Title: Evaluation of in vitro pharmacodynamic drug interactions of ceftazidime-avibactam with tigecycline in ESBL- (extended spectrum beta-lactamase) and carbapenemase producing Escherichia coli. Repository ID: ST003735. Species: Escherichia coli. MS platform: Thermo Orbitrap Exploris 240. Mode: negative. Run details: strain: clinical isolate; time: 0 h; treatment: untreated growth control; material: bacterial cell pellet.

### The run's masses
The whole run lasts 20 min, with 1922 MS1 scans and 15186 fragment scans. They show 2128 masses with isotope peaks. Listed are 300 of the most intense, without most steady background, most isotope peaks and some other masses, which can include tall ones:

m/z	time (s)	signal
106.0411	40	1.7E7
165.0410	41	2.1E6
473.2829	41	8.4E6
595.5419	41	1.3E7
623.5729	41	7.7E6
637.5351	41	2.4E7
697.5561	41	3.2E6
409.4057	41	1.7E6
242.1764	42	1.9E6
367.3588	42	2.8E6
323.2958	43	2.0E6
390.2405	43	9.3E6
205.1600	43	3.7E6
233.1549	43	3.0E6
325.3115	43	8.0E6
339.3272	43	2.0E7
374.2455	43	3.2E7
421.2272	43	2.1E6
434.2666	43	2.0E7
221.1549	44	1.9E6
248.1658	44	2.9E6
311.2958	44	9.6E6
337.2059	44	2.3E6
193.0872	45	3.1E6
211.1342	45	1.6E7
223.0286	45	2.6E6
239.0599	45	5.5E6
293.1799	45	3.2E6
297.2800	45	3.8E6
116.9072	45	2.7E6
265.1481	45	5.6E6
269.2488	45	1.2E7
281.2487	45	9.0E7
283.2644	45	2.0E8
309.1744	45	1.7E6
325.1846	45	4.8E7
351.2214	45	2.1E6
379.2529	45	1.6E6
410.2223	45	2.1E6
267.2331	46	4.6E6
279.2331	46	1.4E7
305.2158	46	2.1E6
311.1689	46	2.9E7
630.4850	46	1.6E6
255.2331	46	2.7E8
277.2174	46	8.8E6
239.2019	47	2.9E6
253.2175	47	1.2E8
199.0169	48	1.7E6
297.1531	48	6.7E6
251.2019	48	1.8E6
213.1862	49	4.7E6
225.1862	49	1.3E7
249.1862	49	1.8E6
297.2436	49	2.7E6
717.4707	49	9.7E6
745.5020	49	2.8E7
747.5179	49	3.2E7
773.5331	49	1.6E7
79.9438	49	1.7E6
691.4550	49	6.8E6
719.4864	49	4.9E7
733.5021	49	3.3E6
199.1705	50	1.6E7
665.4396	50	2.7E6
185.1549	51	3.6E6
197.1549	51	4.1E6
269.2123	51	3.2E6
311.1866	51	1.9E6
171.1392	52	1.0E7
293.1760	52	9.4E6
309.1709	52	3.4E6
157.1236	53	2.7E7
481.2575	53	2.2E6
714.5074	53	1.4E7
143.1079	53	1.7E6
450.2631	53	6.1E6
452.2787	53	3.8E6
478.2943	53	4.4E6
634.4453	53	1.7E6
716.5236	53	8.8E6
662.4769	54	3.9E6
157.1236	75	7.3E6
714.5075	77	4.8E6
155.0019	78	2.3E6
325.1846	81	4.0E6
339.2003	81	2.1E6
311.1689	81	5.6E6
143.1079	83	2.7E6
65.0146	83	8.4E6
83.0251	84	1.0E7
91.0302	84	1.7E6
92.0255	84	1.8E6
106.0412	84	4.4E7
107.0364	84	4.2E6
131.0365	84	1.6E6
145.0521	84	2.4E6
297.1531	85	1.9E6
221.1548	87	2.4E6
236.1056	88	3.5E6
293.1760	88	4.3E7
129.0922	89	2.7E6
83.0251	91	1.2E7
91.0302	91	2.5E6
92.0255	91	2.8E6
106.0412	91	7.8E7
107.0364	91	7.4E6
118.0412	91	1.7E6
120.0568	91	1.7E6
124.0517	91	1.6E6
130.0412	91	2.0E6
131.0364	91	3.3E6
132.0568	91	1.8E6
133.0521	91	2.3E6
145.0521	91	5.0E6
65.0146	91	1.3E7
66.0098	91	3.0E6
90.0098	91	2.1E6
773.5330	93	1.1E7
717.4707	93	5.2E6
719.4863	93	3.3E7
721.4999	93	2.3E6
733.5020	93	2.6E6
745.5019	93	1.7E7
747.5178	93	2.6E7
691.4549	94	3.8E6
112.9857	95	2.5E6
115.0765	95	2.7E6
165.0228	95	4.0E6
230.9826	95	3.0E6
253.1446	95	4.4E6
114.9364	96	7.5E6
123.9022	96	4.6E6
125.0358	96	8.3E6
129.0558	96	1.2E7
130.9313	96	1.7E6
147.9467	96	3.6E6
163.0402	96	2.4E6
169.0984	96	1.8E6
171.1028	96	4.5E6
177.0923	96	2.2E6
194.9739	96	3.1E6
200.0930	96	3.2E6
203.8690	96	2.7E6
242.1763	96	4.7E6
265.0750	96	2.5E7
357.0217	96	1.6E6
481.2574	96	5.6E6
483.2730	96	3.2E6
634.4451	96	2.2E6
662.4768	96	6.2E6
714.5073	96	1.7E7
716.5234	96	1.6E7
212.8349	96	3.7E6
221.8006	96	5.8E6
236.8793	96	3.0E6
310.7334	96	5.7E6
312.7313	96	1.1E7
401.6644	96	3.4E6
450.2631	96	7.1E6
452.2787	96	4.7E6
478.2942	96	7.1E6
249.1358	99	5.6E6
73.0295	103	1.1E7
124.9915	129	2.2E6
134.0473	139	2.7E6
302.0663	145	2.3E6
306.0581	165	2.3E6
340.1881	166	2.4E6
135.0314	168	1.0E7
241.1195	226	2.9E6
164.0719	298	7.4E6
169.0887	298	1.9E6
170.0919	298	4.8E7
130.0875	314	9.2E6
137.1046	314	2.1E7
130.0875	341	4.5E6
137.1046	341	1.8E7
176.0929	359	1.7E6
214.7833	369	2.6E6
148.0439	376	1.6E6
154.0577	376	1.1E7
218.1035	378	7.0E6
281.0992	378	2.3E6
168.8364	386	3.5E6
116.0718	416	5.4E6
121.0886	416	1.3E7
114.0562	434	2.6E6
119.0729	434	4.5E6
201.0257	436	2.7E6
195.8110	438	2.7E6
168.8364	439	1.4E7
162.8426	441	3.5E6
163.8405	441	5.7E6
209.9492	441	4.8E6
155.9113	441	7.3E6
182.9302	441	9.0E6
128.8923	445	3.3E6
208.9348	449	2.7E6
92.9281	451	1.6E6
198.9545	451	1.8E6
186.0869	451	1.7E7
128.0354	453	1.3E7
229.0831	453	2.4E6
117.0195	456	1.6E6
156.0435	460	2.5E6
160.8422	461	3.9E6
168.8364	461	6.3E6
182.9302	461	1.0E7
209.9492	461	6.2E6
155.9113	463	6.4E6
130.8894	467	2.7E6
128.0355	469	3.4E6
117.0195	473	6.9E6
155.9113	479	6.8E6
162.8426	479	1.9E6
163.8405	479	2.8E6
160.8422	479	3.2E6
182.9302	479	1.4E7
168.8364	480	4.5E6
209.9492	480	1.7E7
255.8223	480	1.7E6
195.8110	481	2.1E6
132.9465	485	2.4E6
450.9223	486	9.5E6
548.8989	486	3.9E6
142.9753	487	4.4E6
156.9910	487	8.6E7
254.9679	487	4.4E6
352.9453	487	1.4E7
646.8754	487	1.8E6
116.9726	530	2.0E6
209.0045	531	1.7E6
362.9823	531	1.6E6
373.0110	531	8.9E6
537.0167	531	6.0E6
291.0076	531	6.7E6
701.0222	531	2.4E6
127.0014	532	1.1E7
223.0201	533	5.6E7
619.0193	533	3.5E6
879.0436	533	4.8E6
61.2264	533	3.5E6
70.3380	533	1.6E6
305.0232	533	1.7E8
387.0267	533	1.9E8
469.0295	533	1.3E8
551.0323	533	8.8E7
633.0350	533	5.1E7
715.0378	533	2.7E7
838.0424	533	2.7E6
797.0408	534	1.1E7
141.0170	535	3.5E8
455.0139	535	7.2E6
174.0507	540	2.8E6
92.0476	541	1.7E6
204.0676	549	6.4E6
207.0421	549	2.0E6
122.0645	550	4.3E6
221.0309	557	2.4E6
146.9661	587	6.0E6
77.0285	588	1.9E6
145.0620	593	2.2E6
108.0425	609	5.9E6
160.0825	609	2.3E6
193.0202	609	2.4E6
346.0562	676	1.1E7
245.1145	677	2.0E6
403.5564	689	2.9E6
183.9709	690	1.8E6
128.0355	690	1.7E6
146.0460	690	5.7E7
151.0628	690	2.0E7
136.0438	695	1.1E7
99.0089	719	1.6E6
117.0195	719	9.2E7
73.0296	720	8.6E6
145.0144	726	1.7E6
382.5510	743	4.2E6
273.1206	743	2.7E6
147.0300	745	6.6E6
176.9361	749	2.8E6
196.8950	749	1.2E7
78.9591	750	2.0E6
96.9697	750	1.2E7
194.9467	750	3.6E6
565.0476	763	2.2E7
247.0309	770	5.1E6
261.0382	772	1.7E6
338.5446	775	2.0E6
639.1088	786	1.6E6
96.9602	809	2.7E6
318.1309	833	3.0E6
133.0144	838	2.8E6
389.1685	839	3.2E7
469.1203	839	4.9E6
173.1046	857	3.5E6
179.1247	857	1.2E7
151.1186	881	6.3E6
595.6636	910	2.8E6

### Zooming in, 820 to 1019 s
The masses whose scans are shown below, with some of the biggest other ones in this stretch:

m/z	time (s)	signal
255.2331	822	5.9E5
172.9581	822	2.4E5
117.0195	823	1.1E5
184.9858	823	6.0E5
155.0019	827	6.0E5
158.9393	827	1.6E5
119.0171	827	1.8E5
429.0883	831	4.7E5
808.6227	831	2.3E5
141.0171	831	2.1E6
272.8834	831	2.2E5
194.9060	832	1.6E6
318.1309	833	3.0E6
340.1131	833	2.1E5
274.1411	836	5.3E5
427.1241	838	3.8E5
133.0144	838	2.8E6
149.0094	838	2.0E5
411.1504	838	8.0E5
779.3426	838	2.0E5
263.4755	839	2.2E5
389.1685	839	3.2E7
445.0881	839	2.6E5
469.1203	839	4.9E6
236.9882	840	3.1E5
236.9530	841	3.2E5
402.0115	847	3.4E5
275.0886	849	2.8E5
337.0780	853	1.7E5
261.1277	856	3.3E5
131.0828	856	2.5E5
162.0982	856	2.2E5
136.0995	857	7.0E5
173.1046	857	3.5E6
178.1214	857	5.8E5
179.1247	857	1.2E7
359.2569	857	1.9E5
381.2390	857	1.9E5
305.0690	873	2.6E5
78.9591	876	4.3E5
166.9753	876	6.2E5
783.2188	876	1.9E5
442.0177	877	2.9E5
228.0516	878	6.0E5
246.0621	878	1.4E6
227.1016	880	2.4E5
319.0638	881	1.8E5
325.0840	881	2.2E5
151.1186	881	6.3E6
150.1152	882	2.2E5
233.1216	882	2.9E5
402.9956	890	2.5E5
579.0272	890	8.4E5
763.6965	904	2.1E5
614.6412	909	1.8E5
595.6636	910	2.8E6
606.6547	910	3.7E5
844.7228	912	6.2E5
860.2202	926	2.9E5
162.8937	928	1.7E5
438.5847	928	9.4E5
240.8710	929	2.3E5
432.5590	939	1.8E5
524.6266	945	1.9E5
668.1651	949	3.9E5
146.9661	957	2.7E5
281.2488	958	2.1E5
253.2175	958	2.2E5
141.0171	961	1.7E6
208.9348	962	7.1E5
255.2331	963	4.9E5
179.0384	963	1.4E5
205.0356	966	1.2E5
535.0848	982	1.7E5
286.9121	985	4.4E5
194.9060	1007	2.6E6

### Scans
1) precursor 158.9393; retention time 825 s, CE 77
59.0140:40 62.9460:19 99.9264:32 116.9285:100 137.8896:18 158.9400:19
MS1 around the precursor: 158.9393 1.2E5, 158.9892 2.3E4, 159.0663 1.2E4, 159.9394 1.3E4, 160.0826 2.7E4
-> Reads as inorganic or metal-containing ion. (p = 0.65)

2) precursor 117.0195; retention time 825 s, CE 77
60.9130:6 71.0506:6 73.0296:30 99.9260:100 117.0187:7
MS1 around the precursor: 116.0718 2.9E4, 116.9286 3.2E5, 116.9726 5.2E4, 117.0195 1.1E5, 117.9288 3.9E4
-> Ion formula C4H5O4-; adduct and structure open. A better scan would help confirm this. The spectrum may be mixed.

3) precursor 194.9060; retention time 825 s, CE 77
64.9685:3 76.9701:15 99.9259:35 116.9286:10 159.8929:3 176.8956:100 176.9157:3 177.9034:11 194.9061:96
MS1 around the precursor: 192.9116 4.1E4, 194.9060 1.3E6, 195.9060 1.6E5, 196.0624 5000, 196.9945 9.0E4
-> Reads as inorganic or metal-containing ion. (p = 0.80)

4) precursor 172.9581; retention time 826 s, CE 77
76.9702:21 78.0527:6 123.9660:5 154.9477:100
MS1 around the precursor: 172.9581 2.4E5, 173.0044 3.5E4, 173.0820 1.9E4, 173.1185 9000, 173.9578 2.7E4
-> Reads as inorganic or metal-containing ion. (p = 0.65)

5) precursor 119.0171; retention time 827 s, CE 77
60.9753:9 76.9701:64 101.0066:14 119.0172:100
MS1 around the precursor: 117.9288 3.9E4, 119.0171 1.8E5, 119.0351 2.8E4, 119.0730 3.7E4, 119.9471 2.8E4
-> Tentative composition C4H7O2S-. (p = 0.51). Likely class: Sulfonyls.
Peak formulas, by exact mass:
- 60.9753 CHOS- loss of C3H6O
- 76.9701 CHO2S- loss of C3H6
- 101.0066 C4H5OS- loss of H2O
- 119.0172 precursor

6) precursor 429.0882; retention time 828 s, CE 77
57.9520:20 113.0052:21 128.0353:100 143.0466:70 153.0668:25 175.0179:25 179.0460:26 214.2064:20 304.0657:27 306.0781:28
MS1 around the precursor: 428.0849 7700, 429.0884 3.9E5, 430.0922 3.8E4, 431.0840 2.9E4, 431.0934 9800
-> No confident match or formula.

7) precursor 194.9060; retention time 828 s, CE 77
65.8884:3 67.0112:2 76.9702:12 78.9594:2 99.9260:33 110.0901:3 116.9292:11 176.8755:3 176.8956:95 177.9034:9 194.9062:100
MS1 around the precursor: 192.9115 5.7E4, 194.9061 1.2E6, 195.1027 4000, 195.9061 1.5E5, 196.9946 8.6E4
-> Reads as inorganic or metal-containing ion. (p = 0.80)

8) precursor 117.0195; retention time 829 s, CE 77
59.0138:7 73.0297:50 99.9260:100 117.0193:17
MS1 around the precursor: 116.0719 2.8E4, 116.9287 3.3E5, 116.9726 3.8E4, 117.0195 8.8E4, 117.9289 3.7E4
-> Ion formula C4H5O4-; adduct and structure open. The spectrum may be mixed.

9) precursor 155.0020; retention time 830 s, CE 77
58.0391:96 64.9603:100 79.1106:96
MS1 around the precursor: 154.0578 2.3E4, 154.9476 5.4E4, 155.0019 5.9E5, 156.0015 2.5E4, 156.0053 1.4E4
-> Tentative composition C3H7O5S-. A better scan would help confirm this.

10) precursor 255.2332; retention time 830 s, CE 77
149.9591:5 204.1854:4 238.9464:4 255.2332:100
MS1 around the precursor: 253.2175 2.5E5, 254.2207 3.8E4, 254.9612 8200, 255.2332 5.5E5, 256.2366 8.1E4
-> Tentative composition C16H31O2-.

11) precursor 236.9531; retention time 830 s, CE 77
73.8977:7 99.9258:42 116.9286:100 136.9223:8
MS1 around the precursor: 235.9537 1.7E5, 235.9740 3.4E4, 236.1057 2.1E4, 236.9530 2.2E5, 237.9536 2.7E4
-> Reads as inorganic or metal-containing ion. A better scan would help confirm this. (p = 0.78)

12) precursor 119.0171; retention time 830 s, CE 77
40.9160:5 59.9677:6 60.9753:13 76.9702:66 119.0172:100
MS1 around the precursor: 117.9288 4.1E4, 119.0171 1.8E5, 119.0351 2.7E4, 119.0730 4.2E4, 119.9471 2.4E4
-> Tentative composition C4H7O2S-. (p = 0.51). Likely class: Sulfonyls.
Peak formulas, by exact mass:
- 60.9753 CHOS- loss of C3H6O
- 76.9702 CHO2S- loss of C3H6
- 119.0172 precursor

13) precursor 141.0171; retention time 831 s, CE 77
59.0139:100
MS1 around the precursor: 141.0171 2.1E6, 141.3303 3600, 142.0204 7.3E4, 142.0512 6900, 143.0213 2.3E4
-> Tentative composition C4H6NaO4-. This ion alone may not settle the call. (p = 0.82).
Peak formulas, by exact mass:
- 59.0139 C2H3O2- loss of C2H3NaO2

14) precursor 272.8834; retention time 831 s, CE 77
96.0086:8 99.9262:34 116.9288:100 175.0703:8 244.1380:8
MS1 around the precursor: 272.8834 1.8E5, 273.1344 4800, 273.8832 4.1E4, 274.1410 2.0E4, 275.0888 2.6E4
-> Reads as inorganic or metal-containing ion. (p = 0.65)

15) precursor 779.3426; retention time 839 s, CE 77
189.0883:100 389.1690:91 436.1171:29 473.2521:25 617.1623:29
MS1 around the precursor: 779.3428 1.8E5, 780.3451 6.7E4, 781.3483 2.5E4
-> Ion formula C30H51N8O16-; adduct and structure open. This ion alone may not settle the call. (p = 0.91).
Peak formulas, by exact mass:
- 189.0883 C7H13N2O4-
- 436.1171 C10H22N5O14-

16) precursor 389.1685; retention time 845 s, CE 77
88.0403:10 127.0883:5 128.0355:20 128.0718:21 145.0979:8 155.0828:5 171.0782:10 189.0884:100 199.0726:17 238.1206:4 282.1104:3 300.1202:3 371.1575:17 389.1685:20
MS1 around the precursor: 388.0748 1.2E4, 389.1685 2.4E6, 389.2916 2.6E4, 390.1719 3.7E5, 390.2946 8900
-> Likely alanyl-gamma-glutamyl-meso-diaminopimelic acid, CC(N)C(=O)NC(CCC(=O)NC(CCCC(N)C(=O)O)C(=O)O)C(=O)O or a close isomer (C15H26N4O8, [M-H]-). (p = 0.74).
Peak formulas, by exact mass:
- 88.0403 C3H6NO2-
- 127.0883 C6H11N2O-
- 128.0355 C5H6NO3-
- 128.0718 C6H10NO2-
- 145.0979 C6H13N2O2-
- 155.0828 C7H11N2O2-
- 171.0782 C7H11N2O3-
- 189.0884 C7H13N2O4-
- 199.0726 C8H11N2O4- loss of C7H14N2O4
- 371.1575 C15H23N4O7- loss of H2O
- 389.1685 precursor

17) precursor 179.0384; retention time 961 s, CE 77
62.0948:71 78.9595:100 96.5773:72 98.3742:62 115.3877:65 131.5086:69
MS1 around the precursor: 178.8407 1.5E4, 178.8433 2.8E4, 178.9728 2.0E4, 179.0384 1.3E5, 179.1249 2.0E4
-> Tentative composition C6H11O4S-. A better scan would help confirm this. Some main peaks are unassigned, so the spectrum may be mixed.

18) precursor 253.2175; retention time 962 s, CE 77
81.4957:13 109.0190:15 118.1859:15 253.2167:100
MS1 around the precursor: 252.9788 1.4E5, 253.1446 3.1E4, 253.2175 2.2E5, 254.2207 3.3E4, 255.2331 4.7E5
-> Ion formula C16H29O2-; adduct and structure open. A better scan would help confirm this.

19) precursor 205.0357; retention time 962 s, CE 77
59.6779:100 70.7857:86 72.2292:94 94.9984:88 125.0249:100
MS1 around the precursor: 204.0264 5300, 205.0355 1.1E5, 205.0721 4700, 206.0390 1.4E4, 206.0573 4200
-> Ion formula C7H9O7-; adduct and structure open. A better scan would help confirm this. Some main peaks are unassigned, so the spectrum may be mixed.

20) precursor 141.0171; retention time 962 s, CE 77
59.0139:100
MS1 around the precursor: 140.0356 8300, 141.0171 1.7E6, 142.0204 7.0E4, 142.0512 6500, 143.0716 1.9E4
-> Tentative composition C4H6NaO4-. This ion alone may not settle the call. (p = 0.89).
Peak formulas, by exact mass:
- 59.0139 C2H3O2- loss of C2H3NaO2

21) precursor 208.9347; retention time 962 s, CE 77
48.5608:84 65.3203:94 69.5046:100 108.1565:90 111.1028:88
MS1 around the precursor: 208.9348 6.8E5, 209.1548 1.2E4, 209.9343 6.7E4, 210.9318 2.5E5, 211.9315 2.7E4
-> Tentative composition C5H3Cl2N2OS-. A better scan would help confirm this. Some main peaks are unassigned, so the spectrum may be mixed.

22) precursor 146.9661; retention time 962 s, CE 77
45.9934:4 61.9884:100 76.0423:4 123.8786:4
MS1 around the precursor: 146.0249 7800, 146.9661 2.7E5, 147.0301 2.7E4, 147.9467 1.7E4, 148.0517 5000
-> Reads as inorganic or metal-containing ion. A better scan would help confirm this. (p = 0.78)

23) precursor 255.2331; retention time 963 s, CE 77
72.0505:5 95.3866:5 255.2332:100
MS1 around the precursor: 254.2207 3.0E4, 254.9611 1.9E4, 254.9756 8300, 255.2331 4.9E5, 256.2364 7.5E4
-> Tentative composition C16H31O2-. A better scan would help confirm this.

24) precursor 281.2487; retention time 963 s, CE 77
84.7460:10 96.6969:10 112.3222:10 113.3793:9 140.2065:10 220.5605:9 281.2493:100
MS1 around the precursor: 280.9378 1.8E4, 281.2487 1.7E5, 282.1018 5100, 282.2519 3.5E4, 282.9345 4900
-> Ion formula C18H33O2-; adduct and structure open. A better scan would help confirm this.

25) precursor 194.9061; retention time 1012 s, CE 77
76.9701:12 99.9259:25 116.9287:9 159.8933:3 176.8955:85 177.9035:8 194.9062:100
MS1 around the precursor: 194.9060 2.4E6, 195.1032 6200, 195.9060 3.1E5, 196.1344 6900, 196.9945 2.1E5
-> Reads as inorganic or metal-containing ion. (p = 0.80)

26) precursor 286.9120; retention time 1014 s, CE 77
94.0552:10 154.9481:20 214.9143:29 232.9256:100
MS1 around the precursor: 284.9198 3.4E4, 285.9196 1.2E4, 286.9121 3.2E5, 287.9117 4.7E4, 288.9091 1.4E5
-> Reads as inorganic or metal-containing ion. A better scan would help confirm this. (p = 0.78)

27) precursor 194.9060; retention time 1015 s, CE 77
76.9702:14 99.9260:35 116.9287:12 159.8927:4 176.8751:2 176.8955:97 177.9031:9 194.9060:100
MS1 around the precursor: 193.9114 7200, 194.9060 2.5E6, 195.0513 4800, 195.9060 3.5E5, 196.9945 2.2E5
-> Reads as inorganic or metal-containing ion. (p = 0.80)

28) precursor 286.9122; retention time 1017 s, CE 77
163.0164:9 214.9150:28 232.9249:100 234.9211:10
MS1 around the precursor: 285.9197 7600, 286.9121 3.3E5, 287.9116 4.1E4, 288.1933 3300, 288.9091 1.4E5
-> Reads as inorganic or metal-containing ion. (p = 0.65)

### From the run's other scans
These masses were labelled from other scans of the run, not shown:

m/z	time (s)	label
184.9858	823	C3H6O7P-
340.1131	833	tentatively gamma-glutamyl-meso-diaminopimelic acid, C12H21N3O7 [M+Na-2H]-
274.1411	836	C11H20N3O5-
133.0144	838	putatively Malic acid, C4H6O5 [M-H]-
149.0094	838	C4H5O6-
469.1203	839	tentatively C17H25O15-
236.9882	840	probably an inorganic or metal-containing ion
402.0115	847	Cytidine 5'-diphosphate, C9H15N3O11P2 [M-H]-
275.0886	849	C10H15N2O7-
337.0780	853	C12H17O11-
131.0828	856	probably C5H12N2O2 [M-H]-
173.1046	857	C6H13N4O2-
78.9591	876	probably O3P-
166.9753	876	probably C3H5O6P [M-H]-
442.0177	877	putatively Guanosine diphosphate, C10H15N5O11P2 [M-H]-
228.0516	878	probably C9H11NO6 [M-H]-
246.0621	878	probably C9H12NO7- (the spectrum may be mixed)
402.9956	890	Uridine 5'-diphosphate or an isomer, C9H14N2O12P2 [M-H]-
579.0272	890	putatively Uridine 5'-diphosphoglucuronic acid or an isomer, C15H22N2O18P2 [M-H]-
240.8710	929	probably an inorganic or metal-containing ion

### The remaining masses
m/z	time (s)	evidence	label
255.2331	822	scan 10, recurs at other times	tentatively C16H31O2- (perhaps background, or a peak's tail)
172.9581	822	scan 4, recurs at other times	probably an inorganic or metal-containing ion (perhaps background, or a peak's tail)
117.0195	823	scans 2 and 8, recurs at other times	probably C4H5O4- (the spectrum may be mixed) (perhaps background, or a peak's tail)
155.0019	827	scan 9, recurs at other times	tentatively C3H7O5S- (perhaps background, or a peak's tail)
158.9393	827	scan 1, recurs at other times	probably an inorganic or metal-containing ion (perhaps background, or a peak's tail)
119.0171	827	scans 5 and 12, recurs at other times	tentatively C4H7O2S- (perhaps background, or a peak's tail)
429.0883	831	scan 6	unlabelled
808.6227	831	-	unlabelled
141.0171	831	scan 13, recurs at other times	tentatively C4H6NaO4- (perhaps background, or a peak's tail)
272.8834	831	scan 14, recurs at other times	probably an inorganic or metal-containing ion (perhaps background, or a peak's tail)
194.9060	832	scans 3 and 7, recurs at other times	probably an inorganic or metal-containing ion (perhaps background, or a peak's tail)
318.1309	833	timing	probably [M-H]- of the molecule that gives 340.1131 (tentatively gamma-glutamyl-meso-diaminopimelic acid)
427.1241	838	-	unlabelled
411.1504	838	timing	probably [M+Na-2H]- of the molecule that gives 389.1685 (C15H26N4O8)
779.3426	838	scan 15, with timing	probably [2M-H]- of the molecule that gives 389.1685 (C15H26N4O8)
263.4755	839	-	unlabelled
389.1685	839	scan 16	likely alanyl-gamma-glutamyl-meso-diaminopimelic acid or an isomer, C15H26N4O8 [M-H]-
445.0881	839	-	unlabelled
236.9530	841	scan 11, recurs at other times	probably an inorganic or metal-containing ion (perhaps background, or a peak's tail)
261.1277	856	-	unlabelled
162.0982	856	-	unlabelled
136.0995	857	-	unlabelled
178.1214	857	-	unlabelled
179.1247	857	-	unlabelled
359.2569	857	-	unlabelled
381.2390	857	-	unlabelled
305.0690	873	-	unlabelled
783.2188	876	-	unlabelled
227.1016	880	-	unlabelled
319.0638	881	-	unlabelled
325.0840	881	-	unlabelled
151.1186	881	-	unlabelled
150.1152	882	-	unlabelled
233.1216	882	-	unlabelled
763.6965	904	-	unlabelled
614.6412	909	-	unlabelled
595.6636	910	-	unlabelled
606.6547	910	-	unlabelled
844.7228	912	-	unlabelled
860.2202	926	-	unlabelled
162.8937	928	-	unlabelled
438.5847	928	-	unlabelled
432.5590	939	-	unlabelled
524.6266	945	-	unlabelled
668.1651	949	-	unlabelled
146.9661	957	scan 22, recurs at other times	probably an inorganic or metal-containing ion (perhaps background, or a peak's tail)
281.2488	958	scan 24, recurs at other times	probably C18H33O2- (perhaps background, or a peak's tail)
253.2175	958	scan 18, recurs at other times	probably C16H29O2- (perhaps background, or a peak's tail)
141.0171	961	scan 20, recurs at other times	tentatively C4H6NaO4- (perhaps background, or a peak's tail)
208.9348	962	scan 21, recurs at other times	tentatively C5H3Cl2N2OS- (the spectrum may be mixed) (perhaps background, or a peak's tail)
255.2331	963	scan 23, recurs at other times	tentatively C16H31O2- (perhaps background, or a peak's tail)
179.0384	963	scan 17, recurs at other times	tentatively C6H11O4S- (the spectrum may be mixed) (perhaps background, or a peak's tail)
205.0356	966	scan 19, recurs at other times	probably C7H9O7- (the spectrum may be mixed) (perhaps background, or a peak's tail)
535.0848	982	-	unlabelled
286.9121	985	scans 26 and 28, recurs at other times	probably an inorganic or metal-containing ion (perhaps background, or a peak's tail)
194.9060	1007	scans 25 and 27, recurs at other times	probably an inorganic or metal-containing ion (perhaps background, or a peak's tail)

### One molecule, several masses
- At 833 s, 2 masses probably come from one molecule, tentatively gamma-glutamyl-meso-diaminopimelic acid (C12H21N3O7): 340.1131 [M+Na-2H]- and 318.1309 [M-H]-.
- At 839 s, 3 masses probably come from one molecule, likely alanyl-gamma-glutamyl-meso-diaminopimelic acid or an isomer (C15H26N4O8): 389.1685 [M-H]-, 411.1504 [M+Na-2H]- and 779.3426 [2M-H]-.